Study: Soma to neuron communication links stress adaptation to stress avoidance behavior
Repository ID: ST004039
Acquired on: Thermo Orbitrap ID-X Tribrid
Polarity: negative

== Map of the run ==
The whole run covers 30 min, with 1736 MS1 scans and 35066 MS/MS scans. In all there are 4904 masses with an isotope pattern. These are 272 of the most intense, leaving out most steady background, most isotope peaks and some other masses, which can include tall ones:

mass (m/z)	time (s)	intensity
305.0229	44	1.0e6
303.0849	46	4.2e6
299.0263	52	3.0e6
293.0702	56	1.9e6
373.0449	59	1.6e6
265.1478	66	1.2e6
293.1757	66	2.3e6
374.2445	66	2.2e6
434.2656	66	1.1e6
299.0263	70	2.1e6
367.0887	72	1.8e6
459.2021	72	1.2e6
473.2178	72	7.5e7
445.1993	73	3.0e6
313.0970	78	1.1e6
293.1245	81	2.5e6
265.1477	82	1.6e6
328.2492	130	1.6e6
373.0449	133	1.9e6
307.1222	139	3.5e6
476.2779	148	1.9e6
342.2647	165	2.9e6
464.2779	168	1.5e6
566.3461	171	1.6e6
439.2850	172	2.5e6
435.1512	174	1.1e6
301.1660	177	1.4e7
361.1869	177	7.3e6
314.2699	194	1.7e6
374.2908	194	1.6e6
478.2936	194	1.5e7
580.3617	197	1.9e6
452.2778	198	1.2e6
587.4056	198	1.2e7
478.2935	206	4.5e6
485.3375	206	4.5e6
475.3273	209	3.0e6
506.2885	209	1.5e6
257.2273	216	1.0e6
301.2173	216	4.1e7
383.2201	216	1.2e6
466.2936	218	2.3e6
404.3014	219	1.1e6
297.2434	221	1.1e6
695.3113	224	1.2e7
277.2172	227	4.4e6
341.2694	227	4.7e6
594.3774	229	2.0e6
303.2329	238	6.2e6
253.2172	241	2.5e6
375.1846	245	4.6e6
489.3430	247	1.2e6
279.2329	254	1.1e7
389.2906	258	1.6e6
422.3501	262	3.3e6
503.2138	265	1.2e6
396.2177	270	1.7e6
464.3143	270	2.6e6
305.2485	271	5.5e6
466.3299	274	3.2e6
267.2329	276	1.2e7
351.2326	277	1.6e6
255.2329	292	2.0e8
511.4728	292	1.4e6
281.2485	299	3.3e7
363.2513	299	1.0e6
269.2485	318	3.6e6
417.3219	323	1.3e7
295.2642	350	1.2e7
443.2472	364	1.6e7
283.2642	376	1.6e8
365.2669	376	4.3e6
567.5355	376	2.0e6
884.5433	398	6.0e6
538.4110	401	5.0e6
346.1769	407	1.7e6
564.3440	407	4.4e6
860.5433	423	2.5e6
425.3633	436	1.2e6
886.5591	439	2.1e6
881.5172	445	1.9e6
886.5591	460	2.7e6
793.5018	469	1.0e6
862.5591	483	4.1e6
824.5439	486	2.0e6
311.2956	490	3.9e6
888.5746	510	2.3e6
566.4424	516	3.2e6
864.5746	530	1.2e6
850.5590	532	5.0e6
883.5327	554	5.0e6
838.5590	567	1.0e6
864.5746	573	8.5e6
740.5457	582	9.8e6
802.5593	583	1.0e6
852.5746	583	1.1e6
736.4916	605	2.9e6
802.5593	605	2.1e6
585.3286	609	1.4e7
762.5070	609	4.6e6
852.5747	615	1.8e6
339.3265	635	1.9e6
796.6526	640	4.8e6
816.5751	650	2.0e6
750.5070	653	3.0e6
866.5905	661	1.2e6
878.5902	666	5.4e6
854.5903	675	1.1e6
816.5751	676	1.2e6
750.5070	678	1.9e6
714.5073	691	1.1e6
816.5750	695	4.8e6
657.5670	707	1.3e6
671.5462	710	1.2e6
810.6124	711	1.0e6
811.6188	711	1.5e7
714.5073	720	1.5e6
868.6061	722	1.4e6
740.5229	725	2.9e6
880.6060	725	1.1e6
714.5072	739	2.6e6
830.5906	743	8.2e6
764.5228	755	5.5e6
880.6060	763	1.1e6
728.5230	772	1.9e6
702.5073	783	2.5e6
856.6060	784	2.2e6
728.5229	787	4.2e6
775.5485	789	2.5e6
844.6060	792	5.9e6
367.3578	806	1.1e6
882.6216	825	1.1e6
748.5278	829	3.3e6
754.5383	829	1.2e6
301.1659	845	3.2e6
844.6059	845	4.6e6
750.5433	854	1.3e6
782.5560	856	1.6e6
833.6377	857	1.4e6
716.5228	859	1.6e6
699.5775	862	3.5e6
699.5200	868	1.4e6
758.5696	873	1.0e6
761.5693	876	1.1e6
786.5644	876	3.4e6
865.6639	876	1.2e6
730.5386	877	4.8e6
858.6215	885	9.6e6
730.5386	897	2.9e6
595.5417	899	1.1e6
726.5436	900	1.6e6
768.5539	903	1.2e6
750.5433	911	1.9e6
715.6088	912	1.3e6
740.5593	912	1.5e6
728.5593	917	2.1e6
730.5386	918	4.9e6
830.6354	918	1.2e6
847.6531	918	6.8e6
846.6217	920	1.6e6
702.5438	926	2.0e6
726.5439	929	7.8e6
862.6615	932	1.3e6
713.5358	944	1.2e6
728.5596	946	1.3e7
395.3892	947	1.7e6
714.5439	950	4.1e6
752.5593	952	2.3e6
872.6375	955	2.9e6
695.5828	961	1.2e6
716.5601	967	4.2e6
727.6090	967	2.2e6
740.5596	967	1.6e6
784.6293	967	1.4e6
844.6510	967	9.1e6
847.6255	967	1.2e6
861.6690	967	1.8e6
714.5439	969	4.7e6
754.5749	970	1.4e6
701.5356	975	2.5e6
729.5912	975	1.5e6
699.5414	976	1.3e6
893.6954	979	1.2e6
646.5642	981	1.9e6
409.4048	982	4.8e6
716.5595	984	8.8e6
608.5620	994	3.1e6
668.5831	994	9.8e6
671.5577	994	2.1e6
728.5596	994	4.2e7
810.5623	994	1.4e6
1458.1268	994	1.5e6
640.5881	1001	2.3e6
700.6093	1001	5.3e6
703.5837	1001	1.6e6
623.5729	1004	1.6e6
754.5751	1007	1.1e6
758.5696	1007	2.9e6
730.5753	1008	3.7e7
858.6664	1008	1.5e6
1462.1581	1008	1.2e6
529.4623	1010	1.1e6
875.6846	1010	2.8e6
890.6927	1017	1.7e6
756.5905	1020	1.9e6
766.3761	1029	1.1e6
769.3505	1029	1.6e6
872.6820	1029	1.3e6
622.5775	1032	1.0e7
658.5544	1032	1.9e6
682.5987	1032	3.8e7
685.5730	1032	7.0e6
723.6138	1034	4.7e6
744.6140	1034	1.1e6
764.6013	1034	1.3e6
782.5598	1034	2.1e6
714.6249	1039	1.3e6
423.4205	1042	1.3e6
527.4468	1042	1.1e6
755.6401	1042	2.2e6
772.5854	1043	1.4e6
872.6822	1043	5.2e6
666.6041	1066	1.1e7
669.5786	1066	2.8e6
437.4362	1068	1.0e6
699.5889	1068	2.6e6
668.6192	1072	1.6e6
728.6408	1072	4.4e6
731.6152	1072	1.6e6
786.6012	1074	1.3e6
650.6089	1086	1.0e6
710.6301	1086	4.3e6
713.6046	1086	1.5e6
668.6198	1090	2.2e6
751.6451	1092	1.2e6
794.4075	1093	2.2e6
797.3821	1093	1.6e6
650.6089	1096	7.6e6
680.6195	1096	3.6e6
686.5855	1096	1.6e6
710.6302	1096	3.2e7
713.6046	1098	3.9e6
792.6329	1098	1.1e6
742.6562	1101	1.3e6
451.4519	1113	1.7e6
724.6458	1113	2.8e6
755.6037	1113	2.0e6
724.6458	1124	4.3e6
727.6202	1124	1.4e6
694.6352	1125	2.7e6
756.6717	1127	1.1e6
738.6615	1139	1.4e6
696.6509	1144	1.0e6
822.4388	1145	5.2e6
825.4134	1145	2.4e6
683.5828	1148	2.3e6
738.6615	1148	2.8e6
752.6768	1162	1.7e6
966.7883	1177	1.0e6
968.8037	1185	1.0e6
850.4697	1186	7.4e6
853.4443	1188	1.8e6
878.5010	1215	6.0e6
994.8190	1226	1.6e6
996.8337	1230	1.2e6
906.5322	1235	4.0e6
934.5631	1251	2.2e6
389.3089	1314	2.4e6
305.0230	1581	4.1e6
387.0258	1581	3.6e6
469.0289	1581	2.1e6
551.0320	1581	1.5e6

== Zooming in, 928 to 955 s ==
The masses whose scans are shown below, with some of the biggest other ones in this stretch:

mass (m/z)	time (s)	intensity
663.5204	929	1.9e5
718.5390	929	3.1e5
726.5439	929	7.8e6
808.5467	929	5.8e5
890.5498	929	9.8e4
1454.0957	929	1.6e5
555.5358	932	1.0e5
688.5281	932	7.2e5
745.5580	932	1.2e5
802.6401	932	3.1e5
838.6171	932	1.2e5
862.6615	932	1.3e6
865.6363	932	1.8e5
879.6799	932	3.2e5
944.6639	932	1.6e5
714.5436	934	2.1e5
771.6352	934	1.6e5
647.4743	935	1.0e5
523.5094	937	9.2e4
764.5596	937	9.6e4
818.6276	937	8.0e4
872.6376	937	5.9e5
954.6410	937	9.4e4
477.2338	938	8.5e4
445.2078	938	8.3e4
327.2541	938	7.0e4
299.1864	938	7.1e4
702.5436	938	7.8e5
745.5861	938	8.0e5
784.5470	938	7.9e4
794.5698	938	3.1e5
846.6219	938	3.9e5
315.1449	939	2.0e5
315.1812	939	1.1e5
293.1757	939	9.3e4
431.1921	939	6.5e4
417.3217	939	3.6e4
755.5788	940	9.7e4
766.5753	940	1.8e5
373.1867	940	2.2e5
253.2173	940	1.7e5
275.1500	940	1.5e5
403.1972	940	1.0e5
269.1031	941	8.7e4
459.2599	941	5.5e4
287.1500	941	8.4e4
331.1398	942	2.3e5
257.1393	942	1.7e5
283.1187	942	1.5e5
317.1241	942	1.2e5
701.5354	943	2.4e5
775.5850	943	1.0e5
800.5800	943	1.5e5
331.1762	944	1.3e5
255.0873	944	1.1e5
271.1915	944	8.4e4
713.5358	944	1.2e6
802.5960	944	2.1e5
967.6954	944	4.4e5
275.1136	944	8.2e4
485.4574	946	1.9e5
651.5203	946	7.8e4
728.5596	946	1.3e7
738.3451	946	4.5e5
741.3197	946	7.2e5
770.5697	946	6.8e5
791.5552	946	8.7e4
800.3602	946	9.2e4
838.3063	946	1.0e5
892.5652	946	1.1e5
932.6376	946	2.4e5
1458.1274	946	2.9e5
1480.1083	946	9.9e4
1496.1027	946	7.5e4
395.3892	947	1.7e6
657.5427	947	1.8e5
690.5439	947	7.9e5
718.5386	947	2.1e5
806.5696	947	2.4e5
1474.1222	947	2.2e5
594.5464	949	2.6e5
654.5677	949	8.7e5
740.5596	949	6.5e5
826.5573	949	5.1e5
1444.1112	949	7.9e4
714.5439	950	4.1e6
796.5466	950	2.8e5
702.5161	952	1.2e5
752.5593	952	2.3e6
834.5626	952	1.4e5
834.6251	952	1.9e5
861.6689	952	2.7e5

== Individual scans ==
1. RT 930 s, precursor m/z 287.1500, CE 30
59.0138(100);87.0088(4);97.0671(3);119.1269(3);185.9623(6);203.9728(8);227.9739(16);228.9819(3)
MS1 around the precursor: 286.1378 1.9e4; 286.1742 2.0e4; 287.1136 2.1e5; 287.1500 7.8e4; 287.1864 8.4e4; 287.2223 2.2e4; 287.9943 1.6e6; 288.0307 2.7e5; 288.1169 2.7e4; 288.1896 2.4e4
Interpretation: Ion formula probably C14H23O6-. Estimated probability 0.57. The spectrum may be mixed.
Fragment ions:
- 59.0138 C2H3O2-

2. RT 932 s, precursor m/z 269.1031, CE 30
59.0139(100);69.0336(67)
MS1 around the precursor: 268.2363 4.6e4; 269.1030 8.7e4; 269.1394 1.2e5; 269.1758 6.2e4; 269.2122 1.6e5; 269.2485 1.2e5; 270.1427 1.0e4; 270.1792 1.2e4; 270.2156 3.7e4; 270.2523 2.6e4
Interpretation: Ion formula probably C13H17O6-. Another ion of the same compound would help confirm this. Estimated probability 0.55. The spectrum may be mixed.
Fragment ions:
- 59.0139 C2H3O2-
- 69.0336 C4H5O-

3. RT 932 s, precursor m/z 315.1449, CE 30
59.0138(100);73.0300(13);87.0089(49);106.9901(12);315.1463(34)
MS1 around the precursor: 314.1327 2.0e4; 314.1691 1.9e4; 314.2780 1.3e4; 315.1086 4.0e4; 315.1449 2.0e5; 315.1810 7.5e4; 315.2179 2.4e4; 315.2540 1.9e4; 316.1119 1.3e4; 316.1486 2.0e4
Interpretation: Ion formula probably C15H23O7-. Estimated probability 0.80.
Fragment ions:
- 59.0138 C2H3O2-
- 73.0300 C3H5O2-
- 87.0089 C3H3O3-
- 315.1463 C15H23O7- precursor

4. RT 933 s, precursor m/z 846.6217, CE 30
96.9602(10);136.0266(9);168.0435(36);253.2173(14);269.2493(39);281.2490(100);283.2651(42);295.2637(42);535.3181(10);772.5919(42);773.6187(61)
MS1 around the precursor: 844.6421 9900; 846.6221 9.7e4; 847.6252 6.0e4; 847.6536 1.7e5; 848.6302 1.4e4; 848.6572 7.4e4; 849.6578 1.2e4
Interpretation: Likely formula C44H86NO8P ([M+CH3COO]-, ion C46H89NO10P-). Estimated probability 0.74. Likely class: Glycerophospholipids.
Fragment ions:
- 168.0435 C4H11NO4P-
- 253.2173 C16H29O2-
- 269.2493 C17H33O2-
- 281.2490 C18H33O2-
- 283.2651 C18H35O2-
- 295.2637 C19H35O2-

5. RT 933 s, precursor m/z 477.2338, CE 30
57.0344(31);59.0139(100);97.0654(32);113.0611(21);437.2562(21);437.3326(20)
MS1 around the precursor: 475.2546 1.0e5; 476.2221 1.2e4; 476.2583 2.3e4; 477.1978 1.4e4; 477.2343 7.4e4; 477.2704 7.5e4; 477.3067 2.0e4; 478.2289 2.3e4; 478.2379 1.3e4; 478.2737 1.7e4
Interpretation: Ion formula probably C22H37O11-. Estimated probability 0.68. The spectrum may be mixed.
Fragment ions:
- 57.0344 C3H5O-
- 59.0139 C2H3O2-
- 97.0654 C6H9O-
- 113.0611 C6H9O2-

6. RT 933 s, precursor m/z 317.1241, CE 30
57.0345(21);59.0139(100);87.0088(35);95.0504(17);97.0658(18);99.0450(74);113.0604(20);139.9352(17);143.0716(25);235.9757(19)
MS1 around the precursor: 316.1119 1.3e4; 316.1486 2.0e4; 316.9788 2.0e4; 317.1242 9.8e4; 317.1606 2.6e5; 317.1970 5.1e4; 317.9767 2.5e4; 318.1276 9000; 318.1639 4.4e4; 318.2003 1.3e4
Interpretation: Ion formula C14H21O8-; adduct and structure open. A better scan would help confirm this. Estimated probability 0.97. The spectrum may be mixed.
Fragment ions:
- 57.0345 C3H5O-
- 59.0139 C2H3O2-
- 87.0088 C3H3O3-
- 95.0504 C6H7O-
- 97.0658 C6H9O-
- 99.0450 C5H7O2-
- 113.0604 C6H9O2-
- 143.0716 C7H11O3-

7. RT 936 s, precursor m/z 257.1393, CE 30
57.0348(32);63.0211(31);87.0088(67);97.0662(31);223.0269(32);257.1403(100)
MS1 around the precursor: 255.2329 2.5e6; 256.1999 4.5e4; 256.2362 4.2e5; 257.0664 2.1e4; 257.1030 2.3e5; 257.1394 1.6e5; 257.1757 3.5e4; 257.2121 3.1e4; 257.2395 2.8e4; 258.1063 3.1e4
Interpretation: Ion formula C13H21O5-; adduct and structure open. Estimated probability 0.92.
Fragment ions:
- 57.0348 C3H5O-
- 87.0088 C3H3O3-
- 97.0662 C6H9O-
- 257.1403 C13H21O5- precursor

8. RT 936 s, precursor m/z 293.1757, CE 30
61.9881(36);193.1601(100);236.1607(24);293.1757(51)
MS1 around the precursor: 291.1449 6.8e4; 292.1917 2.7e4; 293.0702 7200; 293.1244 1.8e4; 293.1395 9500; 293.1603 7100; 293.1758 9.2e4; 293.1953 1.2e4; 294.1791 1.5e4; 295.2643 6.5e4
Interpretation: Ion formula C17H25O4-; adduct and structure open. Estimated probability 0.96.
Fragment ions:
- 193.1601 C13H21O-
- 293.1757 C17H25O4- precursor

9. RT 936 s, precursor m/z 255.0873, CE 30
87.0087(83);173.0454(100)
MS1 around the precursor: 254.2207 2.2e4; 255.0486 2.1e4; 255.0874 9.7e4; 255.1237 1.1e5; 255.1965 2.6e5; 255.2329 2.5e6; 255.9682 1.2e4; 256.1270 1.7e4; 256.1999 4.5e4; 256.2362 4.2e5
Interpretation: Ion formula C12H15O6-; adduct and structure open. Estimated probability 0.97.
Fragment ions:
- 87.0087 C3H3O3-
- 173.0454 C7H9O5- (loss of C5H6O)

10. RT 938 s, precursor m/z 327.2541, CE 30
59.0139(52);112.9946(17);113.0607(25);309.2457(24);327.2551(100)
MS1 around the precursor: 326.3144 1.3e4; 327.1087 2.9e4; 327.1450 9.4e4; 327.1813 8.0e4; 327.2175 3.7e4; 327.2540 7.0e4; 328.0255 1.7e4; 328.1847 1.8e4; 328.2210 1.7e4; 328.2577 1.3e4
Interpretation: Ion formula C19H35O4-; adduct and structure open. Estimated probability 0.99.
Fragment ions:
- 59.0139 C2H3O2-
- 113.0607 C6H9O2-
- 327.2551 C19H35O4- precursor

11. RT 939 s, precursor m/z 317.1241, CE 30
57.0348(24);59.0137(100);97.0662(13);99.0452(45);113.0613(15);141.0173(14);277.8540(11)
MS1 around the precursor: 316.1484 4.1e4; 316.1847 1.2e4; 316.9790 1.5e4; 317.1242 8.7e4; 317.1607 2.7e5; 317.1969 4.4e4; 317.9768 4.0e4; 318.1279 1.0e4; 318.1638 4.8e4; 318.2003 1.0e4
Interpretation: Ion formula probably C14H21O8-. Estimated probability 0.57. The spectrum may be mixed.
Fragment ions:
- 57.0348 C3H5O-
- 59.0137 C2H3O2-
- 97.0662 C6H9O-
- 99.0452 C5H7O2-
- 113.0613 C6H9O2-

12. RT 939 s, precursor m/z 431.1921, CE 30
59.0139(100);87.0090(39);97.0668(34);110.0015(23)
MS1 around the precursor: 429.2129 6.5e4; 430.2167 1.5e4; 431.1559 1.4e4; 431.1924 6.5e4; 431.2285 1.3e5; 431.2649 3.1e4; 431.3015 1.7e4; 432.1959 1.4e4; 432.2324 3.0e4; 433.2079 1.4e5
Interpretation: Ion formula probably C20H31O10-. Estimated probability 0.83. The spectrum may be mixed.
Fragment ions:
- 59.0139 C2H3O2-
- 87.0090 C3H3O3-
- 97.0668 C6H9O-

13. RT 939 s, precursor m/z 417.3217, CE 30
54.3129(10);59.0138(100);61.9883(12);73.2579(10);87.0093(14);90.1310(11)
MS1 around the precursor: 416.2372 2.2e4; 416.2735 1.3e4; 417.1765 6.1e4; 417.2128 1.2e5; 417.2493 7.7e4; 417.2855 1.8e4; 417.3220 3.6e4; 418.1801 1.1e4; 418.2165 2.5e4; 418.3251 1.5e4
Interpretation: Ion formula C23H45O6-; adduct and structure open. Estimated probability 0.97. The spectrum may be mixed.
Fragment ions:
- 59.0138 C2H3O2-
- 87.0093 C3H3O3-

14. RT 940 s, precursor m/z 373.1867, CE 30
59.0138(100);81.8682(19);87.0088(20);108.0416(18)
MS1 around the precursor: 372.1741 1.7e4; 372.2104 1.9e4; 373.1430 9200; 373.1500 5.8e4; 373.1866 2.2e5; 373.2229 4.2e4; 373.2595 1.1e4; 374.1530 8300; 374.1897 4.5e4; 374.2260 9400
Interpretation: Ion formula probably C18H29O8-. Estimated probability 0.86.
Fragment ions:
- 59.0138 C2H3O2-
- 87.0088 C3H3O3-

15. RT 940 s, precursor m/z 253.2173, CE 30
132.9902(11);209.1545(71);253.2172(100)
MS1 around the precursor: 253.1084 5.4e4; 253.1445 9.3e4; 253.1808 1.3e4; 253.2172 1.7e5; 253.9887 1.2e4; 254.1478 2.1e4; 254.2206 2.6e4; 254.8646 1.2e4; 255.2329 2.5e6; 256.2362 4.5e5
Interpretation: Ion formula C16H29O2-; adduct and structure open. A better scan would help confirm this. Estimated probability 0.98. The spectrum may be mixed.
Fragment ions:
- 209.1545 C13H21O2- (loss of C3H8)
- 253.2172 C16H29O2- precursor

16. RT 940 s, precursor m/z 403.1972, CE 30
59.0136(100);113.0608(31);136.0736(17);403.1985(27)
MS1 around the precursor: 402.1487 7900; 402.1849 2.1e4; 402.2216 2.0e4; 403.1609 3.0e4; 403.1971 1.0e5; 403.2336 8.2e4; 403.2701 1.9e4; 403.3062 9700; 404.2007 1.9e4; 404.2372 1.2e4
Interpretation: Ion formula probably C19H31O9-. Estimated probability 0.72. The spectrum may be mixed.
Fragment ions:
- 59.0136 C2H3O2-
- 113.0608 C6H9O2-
- 403.1985 C19H31O9- precursor

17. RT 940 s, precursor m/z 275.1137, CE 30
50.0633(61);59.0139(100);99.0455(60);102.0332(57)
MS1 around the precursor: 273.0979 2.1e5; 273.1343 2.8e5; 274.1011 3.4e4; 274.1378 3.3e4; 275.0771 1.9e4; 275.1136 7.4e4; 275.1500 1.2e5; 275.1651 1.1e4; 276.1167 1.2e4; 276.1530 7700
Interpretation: Ion formula probably C12H19O7-. Estimated probability 0.71. The spectrum may be mixed.
Fragment ions:
- 59.0139 C2H3O2-
- 99.0455 C5H7O2-

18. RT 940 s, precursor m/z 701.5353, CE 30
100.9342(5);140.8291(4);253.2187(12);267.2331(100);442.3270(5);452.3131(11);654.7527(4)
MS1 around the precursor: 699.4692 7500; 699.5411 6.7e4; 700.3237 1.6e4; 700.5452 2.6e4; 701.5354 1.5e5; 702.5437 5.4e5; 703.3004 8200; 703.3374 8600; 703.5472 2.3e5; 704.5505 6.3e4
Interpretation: No confident formula. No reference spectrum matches.

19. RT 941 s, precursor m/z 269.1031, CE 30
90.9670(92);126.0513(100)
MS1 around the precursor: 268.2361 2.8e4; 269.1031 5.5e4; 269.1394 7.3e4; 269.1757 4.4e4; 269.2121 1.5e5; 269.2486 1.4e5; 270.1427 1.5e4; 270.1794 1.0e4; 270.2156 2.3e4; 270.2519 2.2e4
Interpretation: Ion formula probably C13H17O6-. A better scan would help confirm this. The spectrum may be mixed.

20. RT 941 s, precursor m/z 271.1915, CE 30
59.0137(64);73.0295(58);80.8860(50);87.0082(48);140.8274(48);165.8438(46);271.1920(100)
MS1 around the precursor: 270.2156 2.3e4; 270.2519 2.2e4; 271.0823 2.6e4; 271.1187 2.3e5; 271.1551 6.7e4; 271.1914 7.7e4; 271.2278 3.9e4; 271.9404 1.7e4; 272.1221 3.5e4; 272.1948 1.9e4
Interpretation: Ion formula probably C15H27O4-. Estimated probability 0.65. The spectrum may be mixed.
Fragment ions:
- 59.0137 C2H3O2-
- 73.0295 C3H5O2-
- 87.0082 C3H3O3-
- 271.1920 C15H27O4- precursor

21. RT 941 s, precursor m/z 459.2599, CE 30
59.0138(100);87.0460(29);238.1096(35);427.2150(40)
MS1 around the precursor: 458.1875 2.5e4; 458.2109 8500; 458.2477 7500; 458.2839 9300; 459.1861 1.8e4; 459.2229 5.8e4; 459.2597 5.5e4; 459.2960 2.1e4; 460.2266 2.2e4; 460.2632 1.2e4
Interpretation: Ion formula probably C23H39O9-. A better scan would help confirm this. Estimated probability 0.71. The spectrum may be mixed.
Fragment ions:
- 59.0138 C2H3O2-
- 87.0460 C4H7O2-

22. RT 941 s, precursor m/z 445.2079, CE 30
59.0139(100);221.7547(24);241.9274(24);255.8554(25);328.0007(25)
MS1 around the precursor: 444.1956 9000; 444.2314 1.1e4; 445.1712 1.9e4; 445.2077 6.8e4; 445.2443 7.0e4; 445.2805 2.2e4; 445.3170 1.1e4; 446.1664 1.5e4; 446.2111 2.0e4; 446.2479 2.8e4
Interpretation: Ion formula probably C21H33O10-. Another ion of the same compound would help confirm this. Estimated probability 0.90. The spectrum may be mixed.
Fragment ions:
- 59.0139 C2H3O2-

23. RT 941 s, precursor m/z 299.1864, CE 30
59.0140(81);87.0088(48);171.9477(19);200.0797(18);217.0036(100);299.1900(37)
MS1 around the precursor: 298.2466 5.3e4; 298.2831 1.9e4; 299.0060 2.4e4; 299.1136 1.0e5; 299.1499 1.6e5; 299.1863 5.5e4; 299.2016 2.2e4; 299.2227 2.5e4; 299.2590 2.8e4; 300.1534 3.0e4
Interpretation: Ion formula probably C16H27O5-. A better scan would help confirm this. The spectrum may be mixed.

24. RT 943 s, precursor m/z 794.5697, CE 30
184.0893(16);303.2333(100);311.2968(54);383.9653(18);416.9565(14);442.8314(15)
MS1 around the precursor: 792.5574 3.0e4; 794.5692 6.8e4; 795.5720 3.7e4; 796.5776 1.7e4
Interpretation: Likely formula C45H82NO8P ([M-H]-, ion C45H81NO8P-). Estimated probability 0.91. Likely class: Glycerophospholipids.
Fragment ions:
- 303.2333 C20H31O2-

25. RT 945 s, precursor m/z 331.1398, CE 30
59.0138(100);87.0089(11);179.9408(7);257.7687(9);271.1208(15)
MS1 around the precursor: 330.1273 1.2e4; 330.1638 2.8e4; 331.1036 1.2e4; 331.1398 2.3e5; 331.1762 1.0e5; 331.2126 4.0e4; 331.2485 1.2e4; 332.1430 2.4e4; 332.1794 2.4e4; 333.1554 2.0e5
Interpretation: Ion formula C15H23O8-; adduct and structure open. Estimated probability 0.99.
Fragment ions:
- 59.0138 C2H3O2-
- 87.0089 C3H3O3-

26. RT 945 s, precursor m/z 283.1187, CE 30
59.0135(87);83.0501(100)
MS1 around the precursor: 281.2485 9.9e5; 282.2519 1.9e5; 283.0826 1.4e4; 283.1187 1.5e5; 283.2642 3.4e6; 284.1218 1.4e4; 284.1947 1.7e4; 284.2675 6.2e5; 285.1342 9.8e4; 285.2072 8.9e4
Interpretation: Ion formula C14H19O6-; adduct and structure open. Estimated probability 0.93.
Fragment ions:
- 59.0135 C2H3O2-
- 83.0501 C5H7O-

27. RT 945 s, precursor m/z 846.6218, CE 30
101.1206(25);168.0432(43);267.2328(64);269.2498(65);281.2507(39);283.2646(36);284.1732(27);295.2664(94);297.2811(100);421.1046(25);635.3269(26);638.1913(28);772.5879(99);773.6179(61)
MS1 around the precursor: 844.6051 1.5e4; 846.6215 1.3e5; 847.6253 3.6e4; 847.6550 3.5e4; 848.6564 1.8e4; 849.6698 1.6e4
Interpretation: Fragments are those of a phosphatidylcholine. Mass fits PC 17:1_19:0, C44H86NO8P, as [M+CH3COO]-.
Fragment ions:
- 168.0432 C4H11NO4P-
- 267.2328 C17H31O2-
- 283.2646 C18H35O2-
- 772.5879 C43H83NO8P- (loss of C3H6O2)

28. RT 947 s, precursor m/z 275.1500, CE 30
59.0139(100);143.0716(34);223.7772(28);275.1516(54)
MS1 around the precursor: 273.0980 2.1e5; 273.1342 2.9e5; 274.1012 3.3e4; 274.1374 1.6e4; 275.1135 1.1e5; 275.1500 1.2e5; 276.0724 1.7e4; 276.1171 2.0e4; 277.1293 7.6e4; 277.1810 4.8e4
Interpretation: Ion formula C13H23O6-; adduct and structure open. Estimated probability 0.91.
Fragment ions:
- 59.0139 C2H3O2-
- 143.0716 C7H11O3-
- 275.1516 C13H23O6- precursor

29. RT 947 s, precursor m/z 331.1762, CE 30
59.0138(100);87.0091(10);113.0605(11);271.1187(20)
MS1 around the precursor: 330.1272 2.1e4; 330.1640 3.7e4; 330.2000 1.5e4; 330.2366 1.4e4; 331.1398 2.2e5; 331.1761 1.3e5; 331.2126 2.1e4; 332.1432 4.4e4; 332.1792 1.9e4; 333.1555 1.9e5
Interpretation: Ion formula C16H27O7-; adduct and structure open. Estimated probability 0.98.
Fragment ions:
- 59.0138 C2H3O2-
- 87.0091 C3H3O3-
- 113.0605 C6H9O2-
- 271.1187 C13H19O6- (loss of C3H8O)

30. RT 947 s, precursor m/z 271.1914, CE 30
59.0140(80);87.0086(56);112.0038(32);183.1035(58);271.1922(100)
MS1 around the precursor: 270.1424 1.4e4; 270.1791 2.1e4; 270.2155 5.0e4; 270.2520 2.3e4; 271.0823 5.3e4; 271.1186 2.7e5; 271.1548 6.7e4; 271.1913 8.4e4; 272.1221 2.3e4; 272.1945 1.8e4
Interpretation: Ion formula C15H27O4-; adduct and structure open. Estimated probability 0.93.
Fragment ions:
- 59.0140 C2H3O2-
- 87.0086 C3H3O3-
- 183.1035 C10H15O3- (loss of C5H12O)
- 271.1922 C15H27O4- precursor

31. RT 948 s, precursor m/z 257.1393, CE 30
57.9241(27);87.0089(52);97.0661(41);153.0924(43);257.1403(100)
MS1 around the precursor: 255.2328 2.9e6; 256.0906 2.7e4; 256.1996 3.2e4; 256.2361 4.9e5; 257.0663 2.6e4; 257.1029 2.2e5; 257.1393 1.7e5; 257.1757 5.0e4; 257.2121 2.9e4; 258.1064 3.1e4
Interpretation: Ion formula C13H21O5-; adduct and structure open. Estimated probability 0.97.
Fragment ions:
- 87.0089 C3H3O3-
- 97.0661 C6H9O-
- 153.0924 C9H13O2-
- 257.1403 C13H21O5- precursor

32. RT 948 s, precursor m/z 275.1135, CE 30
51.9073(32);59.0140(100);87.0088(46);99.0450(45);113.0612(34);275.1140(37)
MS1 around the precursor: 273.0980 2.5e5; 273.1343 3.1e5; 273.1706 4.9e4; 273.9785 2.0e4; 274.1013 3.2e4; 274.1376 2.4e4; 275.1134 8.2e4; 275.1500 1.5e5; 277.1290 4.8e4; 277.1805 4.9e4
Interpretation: Ion formula C12H19O7-; adduct and structure open. Estimated probability 0.91.
Fragment ions:
- 59.0140 C2H3O2-
- 87.0088 C3H3O3-
- 99.0450 C5H7O2-
- 113.0612 C6H9O2-
- 275.1140 C12H19O7- precursor

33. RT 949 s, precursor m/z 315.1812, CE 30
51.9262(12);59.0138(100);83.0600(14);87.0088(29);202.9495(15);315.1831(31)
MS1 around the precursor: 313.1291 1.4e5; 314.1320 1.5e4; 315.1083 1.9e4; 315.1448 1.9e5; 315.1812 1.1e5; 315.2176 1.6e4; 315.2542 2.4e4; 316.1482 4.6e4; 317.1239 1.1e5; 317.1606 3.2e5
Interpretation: Ion formula C16H27O6-; adduct and structure open. Estimated probability 0.92.
Fragment ions:
- 59.0138 C2H3O2-
- 87.0088 C3H3O3-
- 315.1831 C16H27O6- precursor

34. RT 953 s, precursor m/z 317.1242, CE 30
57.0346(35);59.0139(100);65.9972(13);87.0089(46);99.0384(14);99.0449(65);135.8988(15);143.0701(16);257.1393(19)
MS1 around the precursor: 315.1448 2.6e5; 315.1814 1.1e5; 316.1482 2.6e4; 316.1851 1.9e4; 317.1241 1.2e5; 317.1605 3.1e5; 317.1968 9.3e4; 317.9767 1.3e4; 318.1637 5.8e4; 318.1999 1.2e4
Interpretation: Ion formula probably C14H21O8-. Estimated probability 0.57. The spectrum may be mixed.
Fragment ions:
- 57.0346 C3H5O-
- 59.0139 C2H3O2-
- 87.0089 C3H3O3-
- 99.0449 C5H7O2-

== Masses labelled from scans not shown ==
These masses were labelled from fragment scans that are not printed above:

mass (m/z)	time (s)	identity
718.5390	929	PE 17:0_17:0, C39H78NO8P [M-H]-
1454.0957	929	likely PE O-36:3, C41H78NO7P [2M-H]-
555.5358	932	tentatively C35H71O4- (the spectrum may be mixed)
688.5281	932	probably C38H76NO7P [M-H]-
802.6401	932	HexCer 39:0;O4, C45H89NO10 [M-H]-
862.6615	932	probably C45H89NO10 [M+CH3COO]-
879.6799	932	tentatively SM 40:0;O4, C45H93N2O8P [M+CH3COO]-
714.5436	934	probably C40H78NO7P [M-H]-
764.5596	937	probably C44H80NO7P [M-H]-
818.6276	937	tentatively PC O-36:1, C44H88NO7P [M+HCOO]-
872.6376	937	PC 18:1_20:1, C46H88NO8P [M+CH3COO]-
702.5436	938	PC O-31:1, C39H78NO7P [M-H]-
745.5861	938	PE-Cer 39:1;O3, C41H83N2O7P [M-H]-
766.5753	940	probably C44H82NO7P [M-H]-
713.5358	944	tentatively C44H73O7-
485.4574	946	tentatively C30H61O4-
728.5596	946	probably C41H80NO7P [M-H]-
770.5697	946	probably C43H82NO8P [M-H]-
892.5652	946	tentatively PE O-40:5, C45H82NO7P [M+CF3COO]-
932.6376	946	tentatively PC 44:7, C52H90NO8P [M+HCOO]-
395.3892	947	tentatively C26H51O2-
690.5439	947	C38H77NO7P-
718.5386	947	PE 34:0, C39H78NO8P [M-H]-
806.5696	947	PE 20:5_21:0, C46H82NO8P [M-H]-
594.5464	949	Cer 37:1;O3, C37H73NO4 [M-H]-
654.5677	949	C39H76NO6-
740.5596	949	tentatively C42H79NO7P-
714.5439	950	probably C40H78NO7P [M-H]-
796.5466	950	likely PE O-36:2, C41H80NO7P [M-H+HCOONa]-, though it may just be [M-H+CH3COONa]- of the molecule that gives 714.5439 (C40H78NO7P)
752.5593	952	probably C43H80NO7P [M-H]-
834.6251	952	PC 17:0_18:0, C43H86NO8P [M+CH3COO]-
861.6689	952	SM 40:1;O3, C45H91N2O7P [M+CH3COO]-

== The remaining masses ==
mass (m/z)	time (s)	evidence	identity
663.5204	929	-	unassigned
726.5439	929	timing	probably [M-H]- of the molecule that gives 1454.0957 (likely PE O-36:3)
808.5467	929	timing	probably [M-H+CH3COONa]- of the molecule that gives 1454.0957 (likely PE O-36:3)
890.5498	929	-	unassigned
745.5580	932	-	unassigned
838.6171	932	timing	probably [M+Cl]- of the molecule that gives 802.6401 (HexCer 39:0;O4)
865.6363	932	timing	probably [M+NO3]- of the molecule that gives 802.6401 (HexCer 39:0;O4)
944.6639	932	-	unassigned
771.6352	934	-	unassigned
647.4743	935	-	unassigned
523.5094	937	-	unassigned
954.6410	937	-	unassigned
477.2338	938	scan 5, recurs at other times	tentatively C22H37O11- (the spectrum may be mixed) (perhaps background, or a peak's tail)
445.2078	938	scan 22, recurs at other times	tentatively C21H33O10- (the spectrum may be mixed) (perhaps background, or a peak's tail)
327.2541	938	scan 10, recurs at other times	C19H35O4- (perhaps background, or a peak's tail)
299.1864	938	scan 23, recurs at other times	tentatively C16H27O5- (the spectrum may be mixed) (perhaps background, or a peak's tail)
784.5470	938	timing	probably [M-H+CH3COONa]- of the molecule that gives 702.5436 (PC O-31:1)
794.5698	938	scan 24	probably C45H82NO8P [M-H]-
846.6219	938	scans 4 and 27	PC 17:1_19:0, C44H86NO8P [M+CH3COO]-
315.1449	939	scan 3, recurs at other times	tentatively C15H23O7- (perhaps background, or a peak's tail)
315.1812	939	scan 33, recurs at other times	C16H27O6- (perhaps background, or a peak's tail)
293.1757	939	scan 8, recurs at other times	C17H25O4- (perhaps background, or a peak's tail)
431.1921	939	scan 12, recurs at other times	tentatively C20H31O10- (the spectrum may be mixed) (perhaps background, or a peak's tail)
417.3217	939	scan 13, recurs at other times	C23H45O6- (the spectrum may be mixed) (perhaps background, or a peak's tail)
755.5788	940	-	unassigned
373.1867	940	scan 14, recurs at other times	tentatively C18H29O8- (perhaps background, or a peak's tail)
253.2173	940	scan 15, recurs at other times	probably C16H29O2- (the spectrum may be mixed) (perhaps background, or a peak's tail)
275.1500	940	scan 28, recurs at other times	C13H23O6- (perhaps background, or a peak's tail)
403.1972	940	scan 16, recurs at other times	tentatively C19H31O9- (the spectrum may be mixed) (perhaps background, or a peak's tail)
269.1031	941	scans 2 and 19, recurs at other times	tentatively C13H17O6- (the spectrum may be mixed) (perhaps background, or a peak's tail)
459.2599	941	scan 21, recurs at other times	tentatively C23H39O9- (the spectrum may be mixed) (perhaps background, or a peak's tail)
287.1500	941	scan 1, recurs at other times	tentatively C14H23O6- (the spectrum may be mixed) (perhaps background, or a peak's tail)
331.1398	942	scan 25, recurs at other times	C15H23O8- (perhaps background, or a peak's tail)
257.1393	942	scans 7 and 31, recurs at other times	C13H21O5- (perhaps background, or a peak's tail)
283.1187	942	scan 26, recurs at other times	C14H19O6- (perhaps background, or a peak's tail)
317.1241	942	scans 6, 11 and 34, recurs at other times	probably C14H21O8- (the spectrum may be mixed) (perhaps background, or a peak's tail)
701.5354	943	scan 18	unassigned
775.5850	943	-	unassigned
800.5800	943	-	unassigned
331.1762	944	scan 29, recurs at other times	C16H27O7- (perhaps background, or a peak's tail)
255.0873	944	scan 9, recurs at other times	C12H15O6- (perhaps background, or a peak's tail)
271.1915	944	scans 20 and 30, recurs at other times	tentatively C15H27O4- (the spectrum may be mixed) (perhaps background, or a peak's tail)
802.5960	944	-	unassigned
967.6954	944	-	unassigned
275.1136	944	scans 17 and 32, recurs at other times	tentatively C12H19O7- (the spectrum may be mixed) (perhaps background, or a peak's tail)
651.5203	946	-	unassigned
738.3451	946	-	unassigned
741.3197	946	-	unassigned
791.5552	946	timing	probably [M+NO3]- of the molecule that gives 728.5596 (C41H80NO7P)
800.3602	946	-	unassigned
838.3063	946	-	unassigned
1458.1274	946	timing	probably [2M-H]- of the molecule that gives 728.5596 (C41H80NO7P)
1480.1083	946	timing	probably [2M+Na-2H]- of the molecule that gives 728.5596 (C41H80NO7P)
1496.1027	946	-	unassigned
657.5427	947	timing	probably [M+NO3]- of the molecule that gives 594.5464 (Cer 37:1;O3)
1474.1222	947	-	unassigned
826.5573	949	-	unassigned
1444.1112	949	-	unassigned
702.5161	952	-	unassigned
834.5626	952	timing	probably [M-H+CH3COONa]- of the molecule that gives 752.5593 (C43H80NO7P)

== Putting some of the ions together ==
- At 929 s, 3 masses probably come from one molecule, likely PE O-36:3 (C41H78NO7P): 1454.0957 [2M-H]-, 726.5439 [M-H]- and 808.5467 [M-H+CH3COONa]-.
- At 932 s, 3 masses probably come from one molecule, HexCer 39:0;O4 (C45H89NO10): 802.6401 [M-H]-, 838.6171 [M+Cl]- and 865.6363 [M+NO3]-.
- At 938 s, 2 masses probably come from one molecule, PC O-31:1 (C39H78NO7P): 702.5436 [M-H]- and 784.5470 [M-H+CH3COONa]-.
- At 946 s, 4 masses probably come from one molecule, C41H80NO7P: 728.5596 [M-H]-, 791.5552 [M+NO3]-, 1458.1274 [2M-H]- and 1480.1083 [2M+Na-2H]-.
- At 949 s, 2 masses probably come from one molecule, Cer 37:1;O3 (C37H73NO4): 594.5464 [M-H]- and 657.5427 [M+NO3]-.
- At 952 s, 2 masses probably come from one molecule, C43H80NO7P: 752.5593 [M-H]- and 834.5626 [M-H+CH3COONa]-.